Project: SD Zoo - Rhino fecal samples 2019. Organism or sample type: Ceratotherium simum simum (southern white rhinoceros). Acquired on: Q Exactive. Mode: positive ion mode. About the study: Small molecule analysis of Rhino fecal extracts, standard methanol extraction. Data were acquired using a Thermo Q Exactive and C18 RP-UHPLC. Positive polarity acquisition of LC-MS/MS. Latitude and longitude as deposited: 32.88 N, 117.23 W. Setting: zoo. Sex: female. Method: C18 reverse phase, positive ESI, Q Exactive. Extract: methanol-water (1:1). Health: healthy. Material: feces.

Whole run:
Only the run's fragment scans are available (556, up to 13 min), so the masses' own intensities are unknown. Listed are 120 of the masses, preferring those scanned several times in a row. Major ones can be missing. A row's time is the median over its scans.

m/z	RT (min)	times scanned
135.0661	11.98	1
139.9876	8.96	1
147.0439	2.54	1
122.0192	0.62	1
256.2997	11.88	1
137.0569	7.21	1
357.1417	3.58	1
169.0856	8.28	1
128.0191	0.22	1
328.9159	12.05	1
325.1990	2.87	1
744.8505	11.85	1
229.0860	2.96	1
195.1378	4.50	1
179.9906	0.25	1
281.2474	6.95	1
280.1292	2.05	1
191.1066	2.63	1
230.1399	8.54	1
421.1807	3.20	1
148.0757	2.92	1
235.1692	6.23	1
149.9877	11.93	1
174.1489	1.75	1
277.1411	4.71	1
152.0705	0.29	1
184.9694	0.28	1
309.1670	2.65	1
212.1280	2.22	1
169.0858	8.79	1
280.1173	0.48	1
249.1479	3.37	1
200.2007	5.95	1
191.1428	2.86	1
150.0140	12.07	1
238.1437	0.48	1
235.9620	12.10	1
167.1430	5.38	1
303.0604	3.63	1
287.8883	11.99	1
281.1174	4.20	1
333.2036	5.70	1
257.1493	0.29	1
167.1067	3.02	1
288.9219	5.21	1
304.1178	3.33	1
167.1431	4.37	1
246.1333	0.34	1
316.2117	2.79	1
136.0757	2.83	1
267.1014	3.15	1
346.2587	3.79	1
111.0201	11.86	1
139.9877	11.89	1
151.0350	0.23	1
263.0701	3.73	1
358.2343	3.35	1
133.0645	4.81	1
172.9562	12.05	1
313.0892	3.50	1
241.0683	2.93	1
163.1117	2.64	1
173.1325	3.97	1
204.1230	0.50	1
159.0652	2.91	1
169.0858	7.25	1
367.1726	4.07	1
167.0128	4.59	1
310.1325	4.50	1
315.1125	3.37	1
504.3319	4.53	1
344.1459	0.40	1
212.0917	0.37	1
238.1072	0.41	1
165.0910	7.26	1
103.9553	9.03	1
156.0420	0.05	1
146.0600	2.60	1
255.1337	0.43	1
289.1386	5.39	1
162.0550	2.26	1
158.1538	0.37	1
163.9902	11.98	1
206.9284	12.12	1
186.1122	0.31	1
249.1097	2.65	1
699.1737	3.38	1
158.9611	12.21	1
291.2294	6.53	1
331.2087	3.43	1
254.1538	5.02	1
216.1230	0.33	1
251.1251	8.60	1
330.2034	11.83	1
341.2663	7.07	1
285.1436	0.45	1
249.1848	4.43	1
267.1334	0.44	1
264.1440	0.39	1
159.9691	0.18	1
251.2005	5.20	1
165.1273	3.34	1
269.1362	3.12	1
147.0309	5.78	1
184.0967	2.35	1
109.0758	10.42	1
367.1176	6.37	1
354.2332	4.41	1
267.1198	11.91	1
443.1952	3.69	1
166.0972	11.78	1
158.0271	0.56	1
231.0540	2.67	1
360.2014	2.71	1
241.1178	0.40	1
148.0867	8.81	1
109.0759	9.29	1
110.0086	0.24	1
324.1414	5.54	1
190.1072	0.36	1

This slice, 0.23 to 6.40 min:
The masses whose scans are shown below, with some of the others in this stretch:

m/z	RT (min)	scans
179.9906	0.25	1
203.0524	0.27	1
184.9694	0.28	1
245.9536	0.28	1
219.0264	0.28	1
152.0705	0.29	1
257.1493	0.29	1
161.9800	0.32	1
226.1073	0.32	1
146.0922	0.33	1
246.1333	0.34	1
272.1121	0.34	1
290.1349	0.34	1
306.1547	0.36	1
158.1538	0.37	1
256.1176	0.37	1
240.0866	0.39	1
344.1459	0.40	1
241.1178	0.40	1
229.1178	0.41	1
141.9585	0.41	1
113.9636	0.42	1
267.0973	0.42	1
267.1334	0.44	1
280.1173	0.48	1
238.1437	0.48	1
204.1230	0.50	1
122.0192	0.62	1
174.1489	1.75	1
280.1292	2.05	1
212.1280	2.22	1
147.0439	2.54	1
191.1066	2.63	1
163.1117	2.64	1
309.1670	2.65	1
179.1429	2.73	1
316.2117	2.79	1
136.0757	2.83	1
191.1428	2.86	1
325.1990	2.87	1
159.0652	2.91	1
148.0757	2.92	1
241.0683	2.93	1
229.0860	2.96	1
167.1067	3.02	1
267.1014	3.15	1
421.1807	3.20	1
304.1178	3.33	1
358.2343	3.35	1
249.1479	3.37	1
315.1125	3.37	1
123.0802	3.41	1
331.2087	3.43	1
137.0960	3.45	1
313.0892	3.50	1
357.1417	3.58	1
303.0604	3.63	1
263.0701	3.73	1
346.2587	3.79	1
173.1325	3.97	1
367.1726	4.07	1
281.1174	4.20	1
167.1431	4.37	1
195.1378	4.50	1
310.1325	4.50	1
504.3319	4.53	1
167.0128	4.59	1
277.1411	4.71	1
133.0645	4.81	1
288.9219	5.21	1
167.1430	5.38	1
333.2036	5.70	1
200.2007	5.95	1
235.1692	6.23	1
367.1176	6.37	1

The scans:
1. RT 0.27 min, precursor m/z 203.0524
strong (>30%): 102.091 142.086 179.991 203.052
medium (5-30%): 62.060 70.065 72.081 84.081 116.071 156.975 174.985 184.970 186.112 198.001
Unassigned.

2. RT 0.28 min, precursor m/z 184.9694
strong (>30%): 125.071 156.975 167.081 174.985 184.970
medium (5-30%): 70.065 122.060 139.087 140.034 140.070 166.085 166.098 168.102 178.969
Reads as inorganic or metal-containing ion. This scan alone may not settle the call. (p = 0.78)

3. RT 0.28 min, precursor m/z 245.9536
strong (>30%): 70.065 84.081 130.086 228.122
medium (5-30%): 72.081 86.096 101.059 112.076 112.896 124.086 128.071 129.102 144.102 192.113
Not annotated.

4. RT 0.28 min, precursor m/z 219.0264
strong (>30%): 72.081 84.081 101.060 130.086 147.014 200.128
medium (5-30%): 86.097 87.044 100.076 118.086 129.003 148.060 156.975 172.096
Unknown.

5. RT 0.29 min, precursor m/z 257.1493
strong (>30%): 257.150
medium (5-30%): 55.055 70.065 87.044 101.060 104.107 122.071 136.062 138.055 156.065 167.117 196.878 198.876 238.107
Composition C12H21N2O4+; not identified further. This ion alone may not settle the call. (p = 0.97).
Peak formulas, by exact mass: 257.150 = C12H21N2O4+ (precursor); 167.117 = C9H15N2O+ (loss of C3H6O3); 156.065 = C7H10NO3+ (loss of C5H11NO); 138.055 = C7H8NO2+ (loss of C5H13NO2); 104.107 = C5H14NO+ (loss of C7H7NO3); 101.060 = C5H9O2+ (loss of C7H12N2O2); 87.044 = C4H7O2+ (loss of C8H14N2O2); 70.065 = C4H8N+ (loss of C8H13NO4); 55.055 = C4H7+

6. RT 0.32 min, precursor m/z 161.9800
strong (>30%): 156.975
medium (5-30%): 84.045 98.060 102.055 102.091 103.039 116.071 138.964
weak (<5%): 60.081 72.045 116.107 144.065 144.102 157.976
Unassigned.

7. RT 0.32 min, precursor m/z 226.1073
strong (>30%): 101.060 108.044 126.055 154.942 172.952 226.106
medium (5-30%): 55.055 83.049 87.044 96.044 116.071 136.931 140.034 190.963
Composition C11H16NO4+; not identified further. (p = 0.99).
Peak formulas, by exact mass: 226.106 = C11H16NO4+ (precursor); 140.034 = C6H6NO3+ (loss of C5H10O); 126.055 = C6H8NO2+ (loss of C5H8O2); 116.071 = C5H10NO2+ (loss of C6H6O2); 108.044 = C6H6NO+ (loss of C5H10O3); 101.060 = C5H9O2+ (loss of C6H7NO2); 96.044 = C5H6NO+ (loss of C6H10O3); 87.044 = C4H7O2+ (loss of C7H9NO2); 83.049 = C5H7O+ (loss of C6H9NO3); 55.055 = C4H7+ (loss of C7H9NO4)
Chance of each structure for C11H15NO4 [M+H]+: 17% 5-(3-hydroxy-2-methyl-4-oxo-1-pyridinyl)pentanoic acid, Cc1c(O)c(=O)ccn1CCCCC(=O)O; 83% other

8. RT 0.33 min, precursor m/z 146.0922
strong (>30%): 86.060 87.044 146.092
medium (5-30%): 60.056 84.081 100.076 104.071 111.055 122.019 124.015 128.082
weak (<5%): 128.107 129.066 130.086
Composition C5H12N3O2+; not identified further. (p = 1.00). Likely class: Carboxylic acids and derivatives.
Peak formulas, by exact mass: 146.092 = C5H12N3O2+ (precursor); 129.066 = C5H9N2O2+ (loss of NH3); 128.082 = C5H10N3O+ (loss of H2O); 111.055 = C5H7N2O+ (loss of H2O + NH3); 104.071 = C4H10NO2+ (loss of CH2N2); 87.044 = C4H7O2+ (loss of CH5N3); 86.060 = C4H8NO+ (loss of CH4N2O)

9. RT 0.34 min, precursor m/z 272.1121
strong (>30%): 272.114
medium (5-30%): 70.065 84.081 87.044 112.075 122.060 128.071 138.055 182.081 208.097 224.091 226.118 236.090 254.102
Neutral losses: H2O to 254.102, 2 H2O to 236.090, CH2O2 + H2O to 208.097. Ranked ion formulas (unconfirmed): C12H18NO6+, score 0.87. The first would be C12H17NO6 as [M+H]+. Assuming C12H18NO6+: fragments: 254.102 C12H16NO5+, 208.097 C11H14NO3+, 182.081 C9H12NO3+, 138.055 C7H8NO2+, 128.071 C6H10NO2+, 122.060 C7H8NO+, 112.075 C6H10NO+, 87.044 C4H7O2+, 84.081 C5H10N+, 70.065 C4H8N+.

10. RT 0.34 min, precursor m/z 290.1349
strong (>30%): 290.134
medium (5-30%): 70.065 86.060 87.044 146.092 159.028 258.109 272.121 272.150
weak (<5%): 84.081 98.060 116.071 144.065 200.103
Best ion formula, uncertain: C11H20N3O6+. The call may need more than this one scan. (p = 0.59).
Peak formulas, by exact mass: 290.134 = C11H20N3O6+ (precursor); 258.109 = C10H16N3O5+ (loss of CH4O); 200.103 = C8H14N3O3+ (loss of C3H6O3); 159.028 = C6H7O5+ (loss of C5H13N3O); 146.092 = C5H12N3O2+ (loss of C6H8O4); 144.065 = C6H10NO3+ (loss of C5H10N2O3); 116.071 = C5H10NO2+ (loss of C6H10N2O4); 98.060 = C5H8NO+ (loss of C6H12N2O5); 87.044 = C4H7O2+; 86.060 = C4H8NO+; 84.081 = C5H10N+; 70.065 = C4H8N+

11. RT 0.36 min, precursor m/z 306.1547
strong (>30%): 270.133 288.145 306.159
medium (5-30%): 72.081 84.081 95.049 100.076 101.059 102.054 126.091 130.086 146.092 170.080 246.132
Neutral losses: H2O to 288.145, 2 H2O to 270.133, C6H12O6 to 126.091. Ranked ion formulas (unconfirmed): C13H24NO7+, score 0.95. The first would be C13H23NO7 as [M+H]+. Assuming C13H24NO7+: fragments: 288.145 C13H22NO6+, 270.133 C13H20NO5+, 170.080 C8H12NO3+, 130.086 C6H12NO2+, 126.091 C7H12NO+, 102.054 C4H8NO2+, 101.059 C5H9O2+, 100.076 C5H10NO+, 95.049 C6H7O+, 84.081 C5H10N+, 72.081 C4H10N+.

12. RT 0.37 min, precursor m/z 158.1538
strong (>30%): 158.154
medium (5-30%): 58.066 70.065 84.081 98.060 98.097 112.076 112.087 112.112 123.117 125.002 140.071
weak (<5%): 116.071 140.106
Tentatively 2,2,6,6-Tetramethyl-4-piperidinol, CC1(C)CC(O)CC(C)(C)N1 (C9H19NO, [M+H]+). (p = 0.63).
Peak formulas, by exact mass: 158.154 = C9H20NO+ (precursor); 123.117 = C9H15+ (loss of H2O + NH3); 112.112 = C7H14N+ (loss of C2H6O); 98.097 = C6H12N+ (loss of C3H8O); 84.081 = C5H10N+ (loss of C4H10O); 70.065 = C4H8N+ (loss of C5H12O); 58.066 = C3H8N+ (loss of C6H12O)
Chance of each structure for C9H19NO [M+H]+: 63% 2,2,6,6-Tetramethyl-4-piperidinol, CC1(C)CC(O)CC(C)(C)N1; 37% other

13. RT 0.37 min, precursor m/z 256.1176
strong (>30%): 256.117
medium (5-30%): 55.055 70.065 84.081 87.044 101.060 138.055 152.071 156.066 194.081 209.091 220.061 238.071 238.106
Best ion formula, uncertain: C12H18NO5+. (p = 0.78).
Peak formulas, by exact mass: 256.117 = C12H18NO5+ (precursor); 194.081 = C10H12NO3+ (loss of C2H6O2); 156.066 = C7H10NO3+ (loss of C5H8O2); 152.071 = C8H10NO2+ (loss of C4H8O3); 138.055 = C7H8NO2+ (loss of C5H10O3); 101.060 = C5H9O2+ (loss of C7H9NO3); 87.044 = C4H7O2+ (loss of C8H11NO3); 84.081 = C5H10N+ (loss of C7H8O5); 70.065 = C4H8N+ (loss of C8H10O5); 55.055 = C4H7+

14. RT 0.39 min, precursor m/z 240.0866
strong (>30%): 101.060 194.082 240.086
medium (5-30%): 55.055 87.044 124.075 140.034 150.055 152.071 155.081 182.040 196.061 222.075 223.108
C11H14NO5+; most likely C11H13NO5 as [M+H]+. No structure assigned. (p = 0.80).
Peak formulas, by exact mass: 240.086 = C11H14NO5+ (precursor); 196.061 = C9H10NO4+ (loss of C2H4O); 194.082 = C10H12NO3+ (loss of CH2O2); 152.071 = C8H10NO2+ (loss of C3H4O3); 150.055 = C8H8NO2+ (loss of C3H6O3); 140.034 = C6H6NO3+ (loss of C5H8O2); 124.075 = C7H10NO+ (loss of C4H4O4); 101.060 = C5H9O2+ (loss of C6H5NO3); 87.044 = C4H7O2+ (loss of C7H7NO3); 55.055 = C4H7+ (loss of C7H7NO5)

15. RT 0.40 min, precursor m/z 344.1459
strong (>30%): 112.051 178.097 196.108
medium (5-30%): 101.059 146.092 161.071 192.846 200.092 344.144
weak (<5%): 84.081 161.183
Ranked ion formulas (unconfirmed): C15H26N3O2S2+, score 0.51; C14H22N3O7+, score 0.09. The first would be C15H25N3O2S2 as [M+H]+. Assuming C15H26N3O2S2+: peaks explained: 196.108 C9H14N3O2+, 178.097 C9H12N3O+, 161.071 C9H9N2O+, 146.092 C5H12N3O2+, 112.051 C4H6N3O+, 101.059 C5H9O2+, 84.081 C5H10N+.

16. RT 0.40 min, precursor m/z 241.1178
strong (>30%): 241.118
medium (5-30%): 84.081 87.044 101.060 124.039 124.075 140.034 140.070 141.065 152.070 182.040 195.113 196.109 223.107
Composition C11H17N2O4+; not identified further. (p = 0.91).
Peak formulas, by exact mass: 241.118 = C11H17N2O4+ (precursor); 223.107 = C11H15N2O3+ (loss of H2O); 195.113 = C10H15N2O2+ (loss of CH2O2); 152.070 = C8H10NO2+ (loss of C3H7NO2); 141.065 = C6H9N2O2+ (loss of C5H8O2); 140.070 = C7H10NO2+ (loss of C4H7NO2); 140.034 = C6H6NO3+ (loss of C5H11NO); 124.075 = C7H10NO+ (loss of C4H7NO3); 124.039 = C6H6NO2+ (loss of C5H11NO2); 101.060 = C5H9O2+ (loss of C6H8N2O2); 87.044 = C4H7O2+ (loss of C7H10N2O2); 84.081 = C5H10N+ (loss of C6H7NO4)

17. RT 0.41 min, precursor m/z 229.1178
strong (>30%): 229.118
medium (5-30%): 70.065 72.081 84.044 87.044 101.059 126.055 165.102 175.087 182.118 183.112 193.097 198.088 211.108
Best ion formula, uncertain: C10H17N2O4+. (p = 0.79).
Peak formulas, by exact mass: 229.118 = C10H17N2O4+ (precursor); 211.108 = C10H15N2O3+ (loss of H2O); 193.097 = C10H13N2O2+ (loss of 2 H2O); 183.112 = C9H15N2O2+ (loss of CH2O2); 175.087 = C10H11N2O+ (loss of 3 H2O); 165.102 = C9H13N2O+ (loss of CH2O2 + H2O); 126.055 = C6H8NO2+ (loss of C4H9NO2); 101.059 = C5H9O2+ (loss of C5H8N2O2); 87.044 = C4H7O2+ (loss of C6H10N2O2); 84.044 = C4H6NO+ (loss of C6H11NO3); 72.081 = C4H10N+ (loss of C6H7NO4); 70.065 = C4H8N+ (loss of C6H9NO4)

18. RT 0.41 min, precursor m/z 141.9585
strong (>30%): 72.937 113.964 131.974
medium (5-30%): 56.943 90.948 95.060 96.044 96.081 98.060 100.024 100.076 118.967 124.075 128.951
Reads as inorganic or metal-containing ion. (p = 0.80)

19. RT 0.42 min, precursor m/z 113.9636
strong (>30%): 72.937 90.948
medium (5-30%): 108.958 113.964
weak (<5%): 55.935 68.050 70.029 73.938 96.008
Likely iron adduct ion: FeC2H4NO+. (p = 0.97)

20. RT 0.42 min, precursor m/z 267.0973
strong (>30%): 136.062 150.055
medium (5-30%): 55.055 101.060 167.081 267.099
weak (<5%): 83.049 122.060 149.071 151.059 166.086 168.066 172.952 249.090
Low-mass fragments fit 167.081 C8H11N2O2+, 136.062 C5H6N5+, 101.060 C5H9O2+.

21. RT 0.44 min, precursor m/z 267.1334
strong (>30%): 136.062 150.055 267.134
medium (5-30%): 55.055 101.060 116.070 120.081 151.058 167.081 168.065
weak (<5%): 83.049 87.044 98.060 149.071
Best ion formula, uncertain: C13H19N2O4+. This ion alone may not settle the call. (p = 0.58).
Peak formulas, by exact mass: 267.134 = C13H19N2O4+ (precursor); 168.065 = C8H10NO3+ (loss of C5H9NO); 167.081 = C8H11N2O2+ (loss of C5H8O2); 150.055 = C8H8NO2+ (loss of C5H11NO2); 149.071 = C8H9N2O+ (loss of C5H10O3); 120.081 = C8H10N+ (loss of C5H9NO4); 116.070 = C5H10NO2+ (loss of C8H9NO2); 101.060 = C5H9O2+ (loss of C8H10N2O2); 98.060 = C5H8NO+ (loss of C8H11NO3); 87.044 = C4H7O2+ (loss of C9H12N2O2); 55.055 = C4H7+

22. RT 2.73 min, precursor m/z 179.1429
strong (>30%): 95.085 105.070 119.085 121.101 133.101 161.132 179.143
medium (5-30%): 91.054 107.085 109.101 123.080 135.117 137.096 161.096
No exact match. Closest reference: 10-Hydroxydecanoic acid, O=C(O)CCCCCCCCCO ([M+H-2H2O]+ 153.1274), shifted by +26.0157 (+C2H2). Ion formula C12H19O+. Likely change: C2H2 more (two carbons and a double bond). The link is tentative.
Peak formulas, by exact mass: 179.143 = C12H19O+ (precursor); 161.132 = C12H17+ (loss of H2O); 137.096 = C9H13O+ (loss of C3H6); 135.117 = C10H15+ (loss of C2H4O); 133.101 = C10H13+ (loss of C2H6O); 123.080 = C8H11O+ (loss of C4H8); 121.101 = C9H13+ (loss of C3H6O); 119.085 = C9H11+ (loss of C3H8O); 109.101 = C8H13+ (loss of C4H6O); 107.085 = C8H11+ (loss of C4H8O); 105.070 = C8H9+ (loss of C4H10O); 95.085 = C7H11+ (loss of C5H8O); 91.054 = C7H7+ (loss of C5H12O)

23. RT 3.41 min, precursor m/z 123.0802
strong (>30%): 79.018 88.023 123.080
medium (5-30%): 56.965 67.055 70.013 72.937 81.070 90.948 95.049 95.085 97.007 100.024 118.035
C8H11O+; most likely C8H10O as [M+H]+. No structure assigned.

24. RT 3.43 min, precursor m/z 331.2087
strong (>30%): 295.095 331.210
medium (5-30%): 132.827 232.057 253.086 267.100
Composition C15H32NaO6+; not identified further. This ion alone may not settle the call.

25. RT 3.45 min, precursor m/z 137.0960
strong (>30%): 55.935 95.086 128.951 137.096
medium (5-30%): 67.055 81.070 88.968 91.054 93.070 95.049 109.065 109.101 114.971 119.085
Composition C9H13O+; not identified further. (p = 1.00).
Peak formulas, by exact mass: 137.096 = C9H13O+ (precursor); 119.085 = C9H11+ (loss of H2O); 109.101 = C8H13+ (loss of CO); 109.065 = C7H9O+ (loss of C2H4); 95.086 = C7H11+ (loss of C2H2O); 95.049 = C6H7O+ (loss of C3H6); 93.070 = C7H9+ (loss of C2H4O); 91.054 = C7H7+ (loss of C2H6O); 81.070 = C6H9+ (loss of C3H4O); 67.055 = C5H7+ (loss of C4H6O)

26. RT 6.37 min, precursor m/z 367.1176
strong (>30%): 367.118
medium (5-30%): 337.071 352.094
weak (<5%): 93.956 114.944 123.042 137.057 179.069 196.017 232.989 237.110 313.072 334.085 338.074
C21H19O6+; most likely C21H18O6 as [M+H]+. No structure assigned. (p = 0.97).
Peak formulas, by exact mass: 367.118 = C21H19O6+ (precursor); 352.094 = C20H16O6+•; 337.071 = C19H13O6+ (loss of C2H6)
Chance of each structure for C21H18O6 [M+H]+: 16% COc1c(-c2ccc(O)cc2)oc2cc3c(c(O)c2c1=O)C=CC(C)(C)O3; 14% COc1c(-c2ccc(O)cc2)oc2c3c(cc(O)c2c1=O)OC(C)(C)C=C3 (in silico); 4% COc1c2c(c3oc(Oc4ccccc4)cc(=O)c3c1O)C=CC(C)(C)O2; 66% other

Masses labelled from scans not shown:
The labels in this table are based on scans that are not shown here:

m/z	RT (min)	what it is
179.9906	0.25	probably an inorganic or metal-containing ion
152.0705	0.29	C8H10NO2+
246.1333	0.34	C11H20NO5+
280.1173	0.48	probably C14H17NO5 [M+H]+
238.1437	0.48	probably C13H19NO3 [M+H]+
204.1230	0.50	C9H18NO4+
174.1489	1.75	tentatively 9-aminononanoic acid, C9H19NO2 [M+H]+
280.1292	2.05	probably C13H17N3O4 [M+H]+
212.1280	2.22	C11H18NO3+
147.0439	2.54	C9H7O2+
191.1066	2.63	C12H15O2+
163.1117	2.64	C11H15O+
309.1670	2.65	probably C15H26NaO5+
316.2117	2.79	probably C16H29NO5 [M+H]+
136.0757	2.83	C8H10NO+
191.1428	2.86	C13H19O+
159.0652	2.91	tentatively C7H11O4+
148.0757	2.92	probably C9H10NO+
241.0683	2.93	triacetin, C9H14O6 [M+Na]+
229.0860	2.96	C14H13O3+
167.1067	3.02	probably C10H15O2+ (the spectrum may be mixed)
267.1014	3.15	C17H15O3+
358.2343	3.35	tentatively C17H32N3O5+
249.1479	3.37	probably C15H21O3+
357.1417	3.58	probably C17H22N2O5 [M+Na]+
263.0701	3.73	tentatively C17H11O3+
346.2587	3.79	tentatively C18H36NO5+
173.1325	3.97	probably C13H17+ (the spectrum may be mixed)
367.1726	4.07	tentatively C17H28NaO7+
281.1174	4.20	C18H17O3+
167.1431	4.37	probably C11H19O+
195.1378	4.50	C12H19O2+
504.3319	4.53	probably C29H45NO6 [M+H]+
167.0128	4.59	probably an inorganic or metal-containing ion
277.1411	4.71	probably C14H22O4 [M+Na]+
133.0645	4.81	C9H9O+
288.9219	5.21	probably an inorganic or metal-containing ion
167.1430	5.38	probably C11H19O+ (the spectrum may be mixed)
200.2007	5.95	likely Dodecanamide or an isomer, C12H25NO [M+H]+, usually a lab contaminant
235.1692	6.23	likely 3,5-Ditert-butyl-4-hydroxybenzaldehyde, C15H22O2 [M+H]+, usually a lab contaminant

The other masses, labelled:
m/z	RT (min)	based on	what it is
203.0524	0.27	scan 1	unknown
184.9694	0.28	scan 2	probably an inorganic or metal-containing ion
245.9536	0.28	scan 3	unknown
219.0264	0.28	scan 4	unknown
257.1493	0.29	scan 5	probably C12H21N2O4+
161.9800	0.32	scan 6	unknown
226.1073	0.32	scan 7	C11H16NO4+
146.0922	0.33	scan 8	C5H12N3O2+
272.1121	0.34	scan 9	unknown
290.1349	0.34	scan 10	tentatively C11H20N3O6+
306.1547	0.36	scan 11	unknown
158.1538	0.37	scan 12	tentatively 2,2,6,6-Tetramethyl-4-piperidinol, C9H19NO [M+H]+, usually a lab contaminant
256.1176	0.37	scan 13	tentatively C12H18NO5+
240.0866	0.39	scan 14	probably C11H13NO5 [M+H]+
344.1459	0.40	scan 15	unknown
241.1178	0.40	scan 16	C11H17N2O4+
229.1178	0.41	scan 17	tentatively C10H17N2O4+
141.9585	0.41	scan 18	probably an inorganic or metal-containing ion
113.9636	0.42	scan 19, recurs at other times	probably an iron adduct ion (perhaps background, or a peak's tail)
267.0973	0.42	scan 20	unknown
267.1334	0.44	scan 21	tentatively C13H19N2O4+
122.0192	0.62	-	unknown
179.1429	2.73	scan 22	C12H19O+
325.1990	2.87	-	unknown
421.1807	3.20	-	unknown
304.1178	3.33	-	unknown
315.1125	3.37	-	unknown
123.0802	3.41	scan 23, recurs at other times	probably C8H10O [M+H]+ (perhaps background, or a peak's tail)
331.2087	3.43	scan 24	probably C15H32NaO6+
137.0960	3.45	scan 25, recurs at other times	C9H13O+ (perhaps background, or a peak's tail)
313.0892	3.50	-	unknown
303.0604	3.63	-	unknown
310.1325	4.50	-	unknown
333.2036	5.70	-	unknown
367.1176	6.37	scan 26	probably C21H18O6 [M+H]+